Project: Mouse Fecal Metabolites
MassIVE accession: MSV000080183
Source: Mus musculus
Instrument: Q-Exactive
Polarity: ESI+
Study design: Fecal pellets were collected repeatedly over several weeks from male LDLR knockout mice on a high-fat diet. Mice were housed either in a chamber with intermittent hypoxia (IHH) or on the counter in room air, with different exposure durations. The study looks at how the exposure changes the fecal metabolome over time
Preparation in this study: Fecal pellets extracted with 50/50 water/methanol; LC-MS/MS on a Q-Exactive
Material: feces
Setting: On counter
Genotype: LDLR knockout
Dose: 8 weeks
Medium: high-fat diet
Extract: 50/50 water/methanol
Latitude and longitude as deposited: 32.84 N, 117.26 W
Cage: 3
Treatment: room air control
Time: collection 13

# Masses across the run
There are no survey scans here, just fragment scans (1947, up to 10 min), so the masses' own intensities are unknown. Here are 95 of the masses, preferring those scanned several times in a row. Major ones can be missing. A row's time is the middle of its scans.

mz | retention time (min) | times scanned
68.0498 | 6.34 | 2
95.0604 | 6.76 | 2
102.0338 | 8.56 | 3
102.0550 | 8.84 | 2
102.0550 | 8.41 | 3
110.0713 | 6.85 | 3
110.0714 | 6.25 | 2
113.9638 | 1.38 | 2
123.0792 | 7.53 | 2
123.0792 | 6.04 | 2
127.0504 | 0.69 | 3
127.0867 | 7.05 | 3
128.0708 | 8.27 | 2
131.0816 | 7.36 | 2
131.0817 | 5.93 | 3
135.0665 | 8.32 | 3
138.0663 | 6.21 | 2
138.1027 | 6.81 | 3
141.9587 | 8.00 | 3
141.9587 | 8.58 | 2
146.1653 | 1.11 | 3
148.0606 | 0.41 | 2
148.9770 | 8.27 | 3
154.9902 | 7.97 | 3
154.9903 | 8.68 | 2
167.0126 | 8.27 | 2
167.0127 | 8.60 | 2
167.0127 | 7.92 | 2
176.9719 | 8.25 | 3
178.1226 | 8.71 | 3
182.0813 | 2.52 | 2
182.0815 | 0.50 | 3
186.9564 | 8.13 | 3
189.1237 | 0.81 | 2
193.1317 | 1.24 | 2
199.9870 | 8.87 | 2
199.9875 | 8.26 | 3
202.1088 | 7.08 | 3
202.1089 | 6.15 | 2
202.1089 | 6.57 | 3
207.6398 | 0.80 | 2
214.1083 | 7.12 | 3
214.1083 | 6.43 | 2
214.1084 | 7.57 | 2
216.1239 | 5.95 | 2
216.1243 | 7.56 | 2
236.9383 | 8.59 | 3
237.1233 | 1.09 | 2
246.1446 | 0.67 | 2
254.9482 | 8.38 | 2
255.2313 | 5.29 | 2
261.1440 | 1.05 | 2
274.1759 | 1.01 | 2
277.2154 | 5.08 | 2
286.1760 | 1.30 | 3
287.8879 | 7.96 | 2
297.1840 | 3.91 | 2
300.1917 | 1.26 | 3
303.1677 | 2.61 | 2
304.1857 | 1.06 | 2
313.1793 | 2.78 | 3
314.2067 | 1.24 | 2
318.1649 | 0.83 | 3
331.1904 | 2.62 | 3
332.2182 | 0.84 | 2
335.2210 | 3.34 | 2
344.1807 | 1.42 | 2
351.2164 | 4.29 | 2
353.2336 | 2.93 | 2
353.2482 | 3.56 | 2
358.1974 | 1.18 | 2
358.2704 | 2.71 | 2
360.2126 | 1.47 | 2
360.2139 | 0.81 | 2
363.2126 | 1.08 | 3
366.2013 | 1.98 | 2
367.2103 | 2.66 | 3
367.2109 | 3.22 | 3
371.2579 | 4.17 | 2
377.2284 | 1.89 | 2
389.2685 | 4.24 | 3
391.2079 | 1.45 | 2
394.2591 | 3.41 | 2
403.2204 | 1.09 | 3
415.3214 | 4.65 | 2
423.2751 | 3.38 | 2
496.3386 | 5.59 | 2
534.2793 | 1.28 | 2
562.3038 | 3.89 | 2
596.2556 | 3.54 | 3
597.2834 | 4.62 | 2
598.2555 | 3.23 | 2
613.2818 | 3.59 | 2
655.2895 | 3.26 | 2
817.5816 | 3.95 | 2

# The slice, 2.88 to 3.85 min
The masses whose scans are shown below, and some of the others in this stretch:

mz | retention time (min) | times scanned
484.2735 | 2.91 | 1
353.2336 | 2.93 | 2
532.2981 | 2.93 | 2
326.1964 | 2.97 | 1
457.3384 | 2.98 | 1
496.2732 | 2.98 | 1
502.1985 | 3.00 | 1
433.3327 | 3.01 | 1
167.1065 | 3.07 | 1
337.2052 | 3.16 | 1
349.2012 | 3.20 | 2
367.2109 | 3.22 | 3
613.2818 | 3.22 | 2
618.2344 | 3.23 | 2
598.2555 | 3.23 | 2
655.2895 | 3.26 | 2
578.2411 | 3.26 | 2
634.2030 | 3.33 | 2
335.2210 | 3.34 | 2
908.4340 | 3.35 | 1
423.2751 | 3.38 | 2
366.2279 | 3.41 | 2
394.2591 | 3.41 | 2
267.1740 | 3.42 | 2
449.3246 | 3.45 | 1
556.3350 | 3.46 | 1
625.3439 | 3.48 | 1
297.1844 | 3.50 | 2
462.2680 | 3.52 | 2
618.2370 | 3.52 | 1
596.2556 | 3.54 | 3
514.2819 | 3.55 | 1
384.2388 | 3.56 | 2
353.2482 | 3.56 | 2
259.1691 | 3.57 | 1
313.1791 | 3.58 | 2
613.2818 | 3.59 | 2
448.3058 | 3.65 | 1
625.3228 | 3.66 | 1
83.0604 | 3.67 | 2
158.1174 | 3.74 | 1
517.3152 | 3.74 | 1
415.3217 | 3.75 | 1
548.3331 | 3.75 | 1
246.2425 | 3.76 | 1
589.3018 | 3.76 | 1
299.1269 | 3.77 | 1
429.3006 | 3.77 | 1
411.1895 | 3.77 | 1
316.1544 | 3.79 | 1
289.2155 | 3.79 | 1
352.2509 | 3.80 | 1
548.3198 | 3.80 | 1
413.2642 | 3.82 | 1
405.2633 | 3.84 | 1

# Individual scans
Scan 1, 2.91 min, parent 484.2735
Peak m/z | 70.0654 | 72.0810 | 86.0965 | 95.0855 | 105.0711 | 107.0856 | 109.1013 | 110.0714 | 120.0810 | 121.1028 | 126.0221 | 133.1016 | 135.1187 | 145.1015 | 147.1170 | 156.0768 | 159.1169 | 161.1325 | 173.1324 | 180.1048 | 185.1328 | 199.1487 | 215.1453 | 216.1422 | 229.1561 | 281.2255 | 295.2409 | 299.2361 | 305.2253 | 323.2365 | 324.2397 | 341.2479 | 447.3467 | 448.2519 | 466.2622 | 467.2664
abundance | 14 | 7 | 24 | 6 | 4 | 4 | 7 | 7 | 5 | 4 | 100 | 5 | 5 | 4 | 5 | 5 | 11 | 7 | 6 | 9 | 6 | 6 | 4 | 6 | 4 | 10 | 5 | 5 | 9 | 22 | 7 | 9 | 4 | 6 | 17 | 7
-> Peaks explained: 466.2622 C25H40NO5S+, 323.2365 C23H31O+, 159.1169 C12H15+, 126.0221 C2H8NO3S+, 86.0965 C5H12N+, 70.0654 C4H8N+. C25H42NO6S+; most likely C25H41NO6S as [M+H]+. No structure assigned. (p = 0.80) Class: Steroids and steroid derivatives.

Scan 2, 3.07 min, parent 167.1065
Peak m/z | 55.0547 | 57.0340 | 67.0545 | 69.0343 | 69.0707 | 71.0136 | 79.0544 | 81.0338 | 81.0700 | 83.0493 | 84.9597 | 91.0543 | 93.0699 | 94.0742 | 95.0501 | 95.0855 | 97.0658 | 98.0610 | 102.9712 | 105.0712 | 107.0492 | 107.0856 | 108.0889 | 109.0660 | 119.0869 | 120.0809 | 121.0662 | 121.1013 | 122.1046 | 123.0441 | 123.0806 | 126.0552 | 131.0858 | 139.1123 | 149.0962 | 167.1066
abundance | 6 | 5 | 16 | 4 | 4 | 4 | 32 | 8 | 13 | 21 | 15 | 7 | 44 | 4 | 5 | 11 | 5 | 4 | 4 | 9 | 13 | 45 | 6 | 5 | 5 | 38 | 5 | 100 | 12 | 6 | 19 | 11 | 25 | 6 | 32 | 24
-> Level 4: C10H15O2+.

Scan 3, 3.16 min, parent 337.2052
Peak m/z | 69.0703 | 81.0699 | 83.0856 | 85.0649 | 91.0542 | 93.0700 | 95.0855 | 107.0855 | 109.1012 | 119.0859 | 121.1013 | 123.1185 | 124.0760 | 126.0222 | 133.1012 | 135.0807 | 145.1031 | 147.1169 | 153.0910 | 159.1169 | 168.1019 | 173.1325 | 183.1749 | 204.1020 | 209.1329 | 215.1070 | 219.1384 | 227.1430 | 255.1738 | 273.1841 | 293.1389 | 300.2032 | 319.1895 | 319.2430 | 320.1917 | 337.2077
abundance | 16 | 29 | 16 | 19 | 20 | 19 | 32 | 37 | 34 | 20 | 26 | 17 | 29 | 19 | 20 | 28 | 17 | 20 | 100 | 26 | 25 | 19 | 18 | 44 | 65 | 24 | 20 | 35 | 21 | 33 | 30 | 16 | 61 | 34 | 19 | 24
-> Fragments with one fitting formula: 121.1013 C9H13+, 109.1012 C8H13+, 107.0855 C8H11+, 95.0855 C7H11+, 81.0699 C6H9+.

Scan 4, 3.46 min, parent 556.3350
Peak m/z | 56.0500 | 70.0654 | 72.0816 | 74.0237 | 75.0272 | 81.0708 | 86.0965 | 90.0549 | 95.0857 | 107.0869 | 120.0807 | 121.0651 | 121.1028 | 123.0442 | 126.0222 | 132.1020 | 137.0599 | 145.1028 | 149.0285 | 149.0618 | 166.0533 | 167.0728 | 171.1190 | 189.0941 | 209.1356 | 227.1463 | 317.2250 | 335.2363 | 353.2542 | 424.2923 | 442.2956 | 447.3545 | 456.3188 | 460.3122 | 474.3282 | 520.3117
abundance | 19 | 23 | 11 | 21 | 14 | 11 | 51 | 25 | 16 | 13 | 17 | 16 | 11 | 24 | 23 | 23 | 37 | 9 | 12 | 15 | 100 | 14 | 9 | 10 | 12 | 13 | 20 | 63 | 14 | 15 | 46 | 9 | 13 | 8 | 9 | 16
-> Ion formula probably C29H50NO7S+. This scan alone may not settle the call. (p = 0.73)

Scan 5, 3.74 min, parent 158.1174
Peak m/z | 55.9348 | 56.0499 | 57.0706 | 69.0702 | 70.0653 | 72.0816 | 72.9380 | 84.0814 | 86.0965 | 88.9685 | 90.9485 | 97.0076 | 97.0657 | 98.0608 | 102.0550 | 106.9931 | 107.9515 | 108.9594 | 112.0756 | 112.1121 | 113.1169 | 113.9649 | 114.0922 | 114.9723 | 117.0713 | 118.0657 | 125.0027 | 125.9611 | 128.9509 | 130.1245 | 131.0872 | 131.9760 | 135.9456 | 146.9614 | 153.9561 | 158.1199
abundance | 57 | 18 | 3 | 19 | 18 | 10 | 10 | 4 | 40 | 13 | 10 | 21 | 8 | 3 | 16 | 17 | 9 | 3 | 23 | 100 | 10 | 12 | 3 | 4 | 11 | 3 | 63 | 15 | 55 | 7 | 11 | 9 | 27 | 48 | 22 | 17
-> Peaks explained: 112.1121 C7H14N+, 112.0756 C6H10NO+, 86.0965 C5H12N+, 70.0653 C4H8N+, 69.0702 C5H9+, 56.0499 C3H6N+. C8H16NO2+; most likely C8H15NO2 as [M+H]+. No structure assigned. Some main peaks are unassigned, so the spectrum may be mixed.

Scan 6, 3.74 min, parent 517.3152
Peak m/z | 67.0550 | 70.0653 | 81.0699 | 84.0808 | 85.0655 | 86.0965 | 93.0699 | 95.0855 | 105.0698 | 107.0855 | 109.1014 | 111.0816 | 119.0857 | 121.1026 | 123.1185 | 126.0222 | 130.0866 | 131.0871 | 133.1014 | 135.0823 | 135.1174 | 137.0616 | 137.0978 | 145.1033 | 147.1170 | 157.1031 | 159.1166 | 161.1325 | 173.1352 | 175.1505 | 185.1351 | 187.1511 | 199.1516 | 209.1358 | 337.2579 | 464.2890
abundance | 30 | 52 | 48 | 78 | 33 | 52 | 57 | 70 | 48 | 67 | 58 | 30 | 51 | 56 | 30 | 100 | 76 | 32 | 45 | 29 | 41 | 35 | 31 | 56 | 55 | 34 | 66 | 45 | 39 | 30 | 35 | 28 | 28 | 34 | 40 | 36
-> Fragments with one fitting formula: 109.1014 C8H13+, 107.0855 C8H11+, 95.0855 C7H11+, 93.0699 C7H9+, 84.0808 C5H10N+. Possible markers: 84.0808 (lysine or pipecolate immonium).

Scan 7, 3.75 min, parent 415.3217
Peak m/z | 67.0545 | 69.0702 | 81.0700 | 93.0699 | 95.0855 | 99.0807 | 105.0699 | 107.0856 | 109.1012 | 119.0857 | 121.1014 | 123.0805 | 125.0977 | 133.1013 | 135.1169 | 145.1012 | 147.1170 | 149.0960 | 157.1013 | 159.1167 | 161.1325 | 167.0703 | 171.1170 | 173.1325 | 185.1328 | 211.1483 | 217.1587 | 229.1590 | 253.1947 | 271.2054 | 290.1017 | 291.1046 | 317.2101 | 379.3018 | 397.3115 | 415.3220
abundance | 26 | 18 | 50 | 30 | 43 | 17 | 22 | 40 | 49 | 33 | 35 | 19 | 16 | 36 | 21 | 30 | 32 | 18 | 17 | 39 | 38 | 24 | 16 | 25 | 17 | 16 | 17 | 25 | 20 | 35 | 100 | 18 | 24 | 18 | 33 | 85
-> Mass differences fit H2O to 397.3115, 2 H2O to 379.3018. Fragments with one fitting formula: 159.1167 C12H15+, 109.1012 C8H13+, 107.0856 C8H11+, 95.0855 C7H11+, 81.0700 C6H9+.

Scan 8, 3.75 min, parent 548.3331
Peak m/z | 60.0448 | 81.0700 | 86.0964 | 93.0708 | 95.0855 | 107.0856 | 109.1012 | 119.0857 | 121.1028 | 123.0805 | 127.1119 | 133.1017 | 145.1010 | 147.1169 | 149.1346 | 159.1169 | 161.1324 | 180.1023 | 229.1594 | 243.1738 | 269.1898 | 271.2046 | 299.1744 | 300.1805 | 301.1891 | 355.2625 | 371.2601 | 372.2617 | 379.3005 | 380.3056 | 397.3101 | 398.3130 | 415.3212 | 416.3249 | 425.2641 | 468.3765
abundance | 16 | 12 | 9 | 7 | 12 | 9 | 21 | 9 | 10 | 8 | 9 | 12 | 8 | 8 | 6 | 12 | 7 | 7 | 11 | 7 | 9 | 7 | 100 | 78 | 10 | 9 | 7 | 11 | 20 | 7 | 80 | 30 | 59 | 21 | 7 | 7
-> Ion formula probably C32H43N4O4+. What was isolated is the M+1 isotope of that ion. (p = 0.52)

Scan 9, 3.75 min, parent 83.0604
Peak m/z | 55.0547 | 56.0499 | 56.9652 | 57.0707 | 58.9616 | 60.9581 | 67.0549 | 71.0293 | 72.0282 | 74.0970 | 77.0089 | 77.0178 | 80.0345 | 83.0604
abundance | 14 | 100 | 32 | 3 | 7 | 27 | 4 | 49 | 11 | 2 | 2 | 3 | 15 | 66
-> The ion is C4H7N2+. This scan alone may not settle the call.

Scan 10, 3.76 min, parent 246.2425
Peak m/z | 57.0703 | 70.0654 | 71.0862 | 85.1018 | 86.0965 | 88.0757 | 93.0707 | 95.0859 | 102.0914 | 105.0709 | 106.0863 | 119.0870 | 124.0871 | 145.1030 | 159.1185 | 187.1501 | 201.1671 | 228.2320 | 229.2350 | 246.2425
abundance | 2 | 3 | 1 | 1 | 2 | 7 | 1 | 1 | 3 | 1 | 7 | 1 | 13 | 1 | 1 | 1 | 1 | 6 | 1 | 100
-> Assigned product ions: 228.2320 C14H30NO+, 93.0707 C7H9+, 71.0862 C5H11+, 57.0703 C4H9+. The ion is C14H32NO2+. (p = 1.00) Class: Fatty Acyls.

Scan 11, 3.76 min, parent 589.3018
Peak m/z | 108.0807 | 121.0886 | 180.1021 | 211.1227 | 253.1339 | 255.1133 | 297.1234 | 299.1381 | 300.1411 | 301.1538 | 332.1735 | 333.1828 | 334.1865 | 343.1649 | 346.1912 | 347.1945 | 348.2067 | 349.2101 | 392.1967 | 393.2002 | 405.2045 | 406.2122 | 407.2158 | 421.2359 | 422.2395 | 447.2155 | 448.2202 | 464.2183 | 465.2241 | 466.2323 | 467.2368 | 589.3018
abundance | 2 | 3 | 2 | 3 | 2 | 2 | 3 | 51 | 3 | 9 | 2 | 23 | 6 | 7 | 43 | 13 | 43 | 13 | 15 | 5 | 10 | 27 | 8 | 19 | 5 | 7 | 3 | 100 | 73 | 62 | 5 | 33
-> Fragment formulas: 466.2323 C26H32N3O5+, 465.2241 C28H33O6+, 348.2067 C22H26N3O+, 299.1381 C17H19N2O3+. C33H41N4O6+; most likely C33H40N4O6 as [M+H]+. No structure assigned. (p = 0.86). Class: Tetrapyrroles and derivatives.
Chance of each structure for C33H40N4O6 [M+H]+:
- CC=C1C(=CC2=NC(=Cc3[nH]c(CC4NC(=O)C(CC)=C4C)c(C)c3CCC(=O)O)C(CCC(=O)O)=C2C)NC(=O)C1C (in silico) 0.13
- something else 0.87

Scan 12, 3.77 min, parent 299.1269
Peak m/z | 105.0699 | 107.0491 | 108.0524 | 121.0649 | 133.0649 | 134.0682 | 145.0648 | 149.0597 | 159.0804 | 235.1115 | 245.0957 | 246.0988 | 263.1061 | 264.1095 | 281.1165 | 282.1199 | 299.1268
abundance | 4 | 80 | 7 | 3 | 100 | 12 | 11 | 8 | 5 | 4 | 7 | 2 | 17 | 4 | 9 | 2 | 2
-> Losses: H4O2 (two waters) to 263.1061. C18H18O4, seen as [M+H]+. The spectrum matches Enterolactone, O=C1OCC(Cc2cccc(O)c2)C1Cc1cccc(O)c1 (MSI level 2). Compound class: Furanoid lignans.

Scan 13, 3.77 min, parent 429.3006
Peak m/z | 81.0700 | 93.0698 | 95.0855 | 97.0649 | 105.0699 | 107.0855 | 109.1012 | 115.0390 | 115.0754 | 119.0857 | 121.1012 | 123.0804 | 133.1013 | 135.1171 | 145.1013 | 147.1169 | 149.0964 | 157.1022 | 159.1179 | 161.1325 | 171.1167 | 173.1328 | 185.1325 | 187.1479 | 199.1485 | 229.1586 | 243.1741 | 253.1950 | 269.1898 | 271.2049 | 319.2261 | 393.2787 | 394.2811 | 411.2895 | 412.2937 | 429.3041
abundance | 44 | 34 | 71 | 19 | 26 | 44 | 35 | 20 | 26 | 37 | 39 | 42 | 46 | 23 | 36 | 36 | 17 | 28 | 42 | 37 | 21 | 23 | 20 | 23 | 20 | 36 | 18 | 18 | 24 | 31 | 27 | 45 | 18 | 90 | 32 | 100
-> Mass differences fit H2O to 411.2895, 2 H2O to 393.2787. Fragments with one fitting formula: 159.1179 C12H15+, 133.1013 C10H13+, 107.0855 C8H11+, 95.0855 C7H11+, 81.0700 C6H9+.

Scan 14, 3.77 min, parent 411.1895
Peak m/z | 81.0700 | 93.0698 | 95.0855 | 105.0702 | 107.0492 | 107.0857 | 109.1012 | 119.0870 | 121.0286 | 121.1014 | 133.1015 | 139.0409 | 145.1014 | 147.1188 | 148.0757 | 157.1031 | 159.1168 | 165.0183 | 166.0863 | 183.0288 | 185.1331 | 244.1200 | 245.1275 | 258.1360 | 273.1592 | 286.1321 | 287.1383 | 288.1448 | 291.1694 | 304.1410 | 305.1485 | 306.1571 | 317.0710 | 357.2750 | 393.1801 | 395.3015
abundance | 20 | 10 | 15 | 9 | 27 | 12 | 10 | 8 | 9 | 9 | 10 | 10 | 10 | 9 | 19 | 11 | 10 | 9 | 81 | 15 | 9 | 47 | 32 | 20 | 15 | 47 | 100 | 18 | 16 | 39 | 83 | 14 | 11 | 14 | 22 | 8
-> Fragment formulas: 305.1485 C16H21N2O4+, 287.1383 C16H19N2O3+. Ion formula probably C23H27N2O5+. (p = 0.59)

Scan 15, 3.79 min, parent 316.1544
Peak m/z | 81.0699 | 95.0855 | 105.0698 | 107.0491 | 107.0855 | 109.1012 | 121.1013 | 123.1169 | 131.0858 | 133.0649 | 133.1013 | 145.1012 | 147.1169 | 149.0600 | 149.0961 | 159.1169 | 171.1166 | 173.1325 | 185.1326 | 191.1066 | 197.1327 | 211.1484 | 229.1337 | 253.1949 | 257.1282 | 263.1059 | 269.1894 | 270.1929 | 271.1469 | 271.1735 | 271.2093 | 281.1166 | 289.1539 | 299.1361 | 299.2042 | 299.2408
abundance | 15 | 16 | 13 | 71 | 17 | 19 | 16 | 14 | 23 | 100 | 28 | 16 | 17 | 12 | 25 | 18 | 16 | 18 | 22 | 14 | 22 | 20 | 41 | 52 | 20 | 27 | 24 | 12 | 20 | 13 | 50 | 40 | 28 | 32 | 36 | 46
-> Elutes with scan 12, and the two masses fit one molecule, C18H18O4, as [M+H]+ there and [M+NH4]+ here. Assigned ions: 281.1166 C18H17O3+, 133.1013 C10H13+, 133.0649 C9H9O+, 107.0491 C7H7O+. Tentatively Enterolactone, O=C1OCC(Cc2cccc(O)c2)C1Cc1cccc(O)c1 (C18H18O4, [M+NH4]+). (p = 0.57). Class: Furanoid lignans.
Chance of each structure for C18H18O4 [M+NH4]+:
- Enterolactone, O=C1OCC(Cc2cccc(O)c2)C1Cc1cccc(O)c1 0.57
- 4,4-bis[(3-hydroxyphenyl)methyl]oxolan-2-one, O=C1CC(Cc2cccc(O)c2)(Cc2cccc(O)c2)CO1 0.09
- something else 0.34

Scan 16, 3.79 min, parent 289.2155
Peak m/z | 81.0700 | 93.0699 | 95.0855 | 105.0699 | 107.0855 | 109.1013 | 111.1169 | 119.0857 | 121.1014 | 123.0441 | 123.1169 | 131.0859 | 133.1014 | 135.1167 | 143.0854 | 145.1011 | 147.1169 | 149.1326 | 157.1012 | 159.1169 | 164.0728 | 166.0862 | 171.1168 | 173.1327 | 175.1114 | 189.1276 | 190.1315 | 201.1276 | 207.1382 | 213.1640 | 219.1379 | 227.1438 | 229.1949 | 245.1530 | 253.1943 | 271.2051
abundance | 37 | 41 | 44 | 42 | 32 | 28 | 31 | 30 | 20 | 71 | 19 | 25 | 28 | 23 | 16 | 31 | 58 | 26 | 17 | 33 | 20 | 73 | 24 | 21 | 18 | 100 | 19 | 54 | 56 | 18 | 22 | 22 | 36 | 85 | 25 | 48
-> Mass differences fit H2O to 271.2051, 2 H2O to 253.1943, C2H4O2 to 229.1949. Fragments with one fitting formula: 147.1169 C11H15+, 105.0699 C8H9+, 95.0855 C7H11+, 93.0699 C7H9+, 81.0700 C6H9+.

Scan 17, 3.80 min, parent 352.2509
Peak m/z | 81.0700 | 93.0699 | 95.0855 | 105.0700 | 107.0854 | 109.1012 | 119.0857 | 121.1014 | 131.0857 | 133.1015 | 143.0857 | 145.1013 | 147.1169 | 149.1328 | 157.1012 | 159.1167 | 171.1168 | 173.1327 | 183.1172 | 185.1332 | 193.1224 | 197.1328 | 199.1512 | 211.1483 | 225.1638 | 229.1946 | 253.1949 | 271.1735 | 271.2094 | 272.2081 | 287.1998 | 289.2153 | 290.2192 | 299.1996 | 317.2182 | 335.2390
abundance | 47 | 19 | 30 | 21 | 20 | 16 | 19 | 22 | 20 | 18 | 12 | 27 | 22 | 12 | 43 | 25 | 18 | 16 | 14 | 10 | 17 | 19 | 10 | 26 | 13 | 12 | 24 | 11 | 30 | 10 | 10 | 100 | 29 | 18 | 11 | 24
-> Ion formula probably C20H34NO4+. This scan alone may not settle the call. (p = 0.81)

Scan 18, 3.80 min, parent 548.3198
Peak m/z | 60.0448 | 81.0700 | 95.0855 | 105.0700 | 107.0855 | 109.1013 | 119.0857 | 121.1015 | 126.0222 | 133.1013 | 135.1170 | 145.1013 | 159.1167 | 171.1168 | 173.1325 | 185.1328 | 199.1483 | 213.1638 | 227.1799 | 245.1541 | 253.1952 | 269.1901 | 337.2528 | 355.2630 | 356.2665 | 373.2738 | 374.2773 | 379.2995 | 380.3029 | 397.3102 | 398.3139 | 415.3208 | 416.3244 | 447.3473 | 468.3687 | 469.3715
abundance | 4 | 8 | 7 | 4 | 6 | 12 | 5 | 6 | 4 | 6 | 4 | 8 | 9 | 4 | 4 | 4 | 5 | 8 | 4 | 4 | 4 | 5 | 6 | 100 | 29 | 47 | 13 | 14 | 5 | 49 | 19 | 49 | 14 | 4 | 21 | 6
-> Fragment formulas: 415.3208 C24H47O3S+, 397.3102 C24H45O2S+, 355.2630 C24H35O2+. Ion formula probably C27H50NO8S+. (p = 0.64)

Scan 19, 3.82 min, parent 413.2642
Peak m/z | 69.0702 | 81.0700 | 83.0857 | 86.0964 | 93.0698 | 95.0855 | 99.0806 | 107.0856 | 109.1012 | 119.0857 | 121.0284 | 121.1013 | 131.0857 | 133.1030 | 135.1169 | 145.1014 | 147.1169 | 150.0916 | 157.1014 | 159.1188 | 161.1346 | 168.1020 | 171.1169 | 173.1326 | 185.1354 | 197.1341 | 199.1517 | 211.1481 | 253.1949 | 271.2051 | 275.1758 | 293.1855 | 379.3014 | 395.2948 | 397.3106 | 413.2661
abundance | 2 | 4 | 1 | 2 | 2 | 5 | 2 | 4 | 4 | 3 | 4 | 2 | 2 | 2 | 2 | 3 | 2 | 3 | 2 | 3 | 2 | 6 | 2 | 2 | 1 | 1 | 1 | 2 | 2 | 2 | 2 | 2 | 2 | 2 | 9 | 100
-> Fragments with one fitting formula: 145.1014 C11H13+, 109.1012 C8H13+, 107.0856 C8H11+, 95.0855 C7H11+, 81.0700 C6H9+.

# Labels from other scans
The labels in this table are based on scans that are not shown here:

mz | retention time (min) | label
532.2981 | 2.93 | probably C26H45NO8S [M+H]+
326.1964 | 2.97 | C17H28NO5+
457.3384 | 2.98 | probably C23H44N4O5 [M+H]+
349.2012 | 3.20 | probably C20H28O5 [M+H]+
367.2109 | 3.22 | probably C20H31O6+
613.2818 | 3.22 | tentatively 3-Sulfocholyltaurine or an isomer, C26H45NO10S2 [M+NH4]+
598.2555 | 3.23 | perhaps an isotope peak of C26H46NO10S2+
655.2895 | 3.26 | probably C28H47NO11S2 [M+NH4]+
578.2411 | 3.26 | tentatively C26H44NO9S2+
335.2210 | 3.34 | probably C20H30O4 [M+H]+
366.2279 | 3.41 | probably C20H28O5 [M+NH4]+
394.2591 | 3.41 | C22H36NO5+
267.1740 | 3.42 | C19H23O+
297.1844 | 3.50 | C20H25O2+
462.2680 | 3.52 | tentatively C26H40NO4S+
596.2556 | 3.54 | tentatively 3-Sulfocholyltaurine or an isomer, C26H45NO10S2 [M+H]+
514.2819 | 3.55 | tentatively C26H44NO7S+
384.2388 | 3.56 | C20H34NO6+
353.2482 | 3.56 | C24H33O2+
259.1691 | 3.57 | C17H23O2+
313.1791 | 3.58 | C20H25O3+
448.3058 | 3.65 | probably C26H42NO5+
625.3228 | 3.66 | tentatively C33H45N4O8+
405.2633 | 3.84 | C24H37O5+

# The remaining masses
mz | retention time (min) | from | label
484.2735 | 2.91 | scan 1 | probably C25H41NO6S [M+H]+
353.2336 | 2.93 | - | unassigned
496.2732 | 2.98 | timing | probably [M+H-2H2O]+ of the molecule that gives 532.2981 (C26H45NO8S)
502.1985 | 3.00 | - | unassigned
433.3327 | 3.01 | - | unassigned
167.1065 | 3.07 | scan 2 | C10H15O2+
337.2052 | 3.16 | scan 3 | unassigned
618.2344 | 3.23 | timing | probably [M+Na]+ of the molecule that gives 613.2818 (tentatively 3-Sulfocholyltaurine or an isomer)
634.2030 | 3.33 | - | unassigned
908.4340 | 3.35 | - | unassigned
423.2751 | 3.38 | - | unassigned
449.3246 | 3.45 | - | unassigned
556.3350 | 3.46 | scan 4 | tentatively C29H50NO7S+
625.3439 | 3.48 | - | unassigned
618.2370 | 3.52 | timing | probably [M+Na]+ of the molecule that gives 596.2556 (tentatively 3-Sulfocholyltaurine or an isomer)
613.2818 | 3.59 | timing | probably [M+NH4]+ of the molecule that gives 596.2556 (tentatively 3-Sulfocholyltaurine or an isomer)
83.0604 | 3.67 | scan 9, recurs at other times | probably C4H7N2+ (perhaps background, or a peak's tail)
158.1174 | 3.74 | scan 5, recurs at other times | probably C8H15NO2 [M+H]+ (the spectrum may be mixed) (perhaps background, or a peak's tail)
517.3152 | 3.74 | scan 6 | unassigned
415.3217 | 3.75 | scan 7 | unassigned
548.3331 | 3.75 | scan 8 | perhaps an isotope peak of C32H43N4O4+
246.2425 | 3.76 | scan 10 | C14H32NO2+
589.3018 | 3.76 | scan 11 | probably C33H40N4O6 [M+H]+
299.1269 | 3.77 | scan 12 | putatively Enterolactone, C18H18O4 [M+H]+
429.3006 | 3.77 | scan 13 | unassigned
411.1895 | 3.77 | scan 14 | tentatively C23H27N2O5+
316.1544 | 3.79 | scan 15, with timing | probably [M+NH4]+ of the molecule that gives 299.1269 (putatively Enterolactone)
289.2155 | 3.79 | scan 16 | unassigned
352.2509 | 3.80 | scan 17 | tentatively C20H34NO4+
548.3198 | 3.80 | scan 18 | tentatively C27H50NO8S+
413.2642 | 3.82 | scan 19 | unassigned

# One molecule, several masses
- At 2.93 min, 2 masses probably come from one molecule, C26H45NO8S: 532.2981 [M+H]+ and 496.2732 [M+H-2H2O]+.
- At 3.22 min, 2 masses probably come from one molecule, tentatively 3-Sulfocholyltaurine or an isomer (C26H45NO10S2): 613.2818 [M+NH4]+ and 618.2344 [M+Na]+.
- At 3.54 min, 3 masses probably come from one molecule, tentatively 3-Sulfocholyltaurine or an isomer (C26H45NO10S2): 596.2556 [M+H]+, 618.2370 [M+Na]+ and 613.2818 [M+NH4]+.
- At 3.77 min, 2 masses probably come from one molecule, putatively Enterolactone (C18H18O4): 299.1269 [M+H]+ and 316.1544 [M+NH4]+.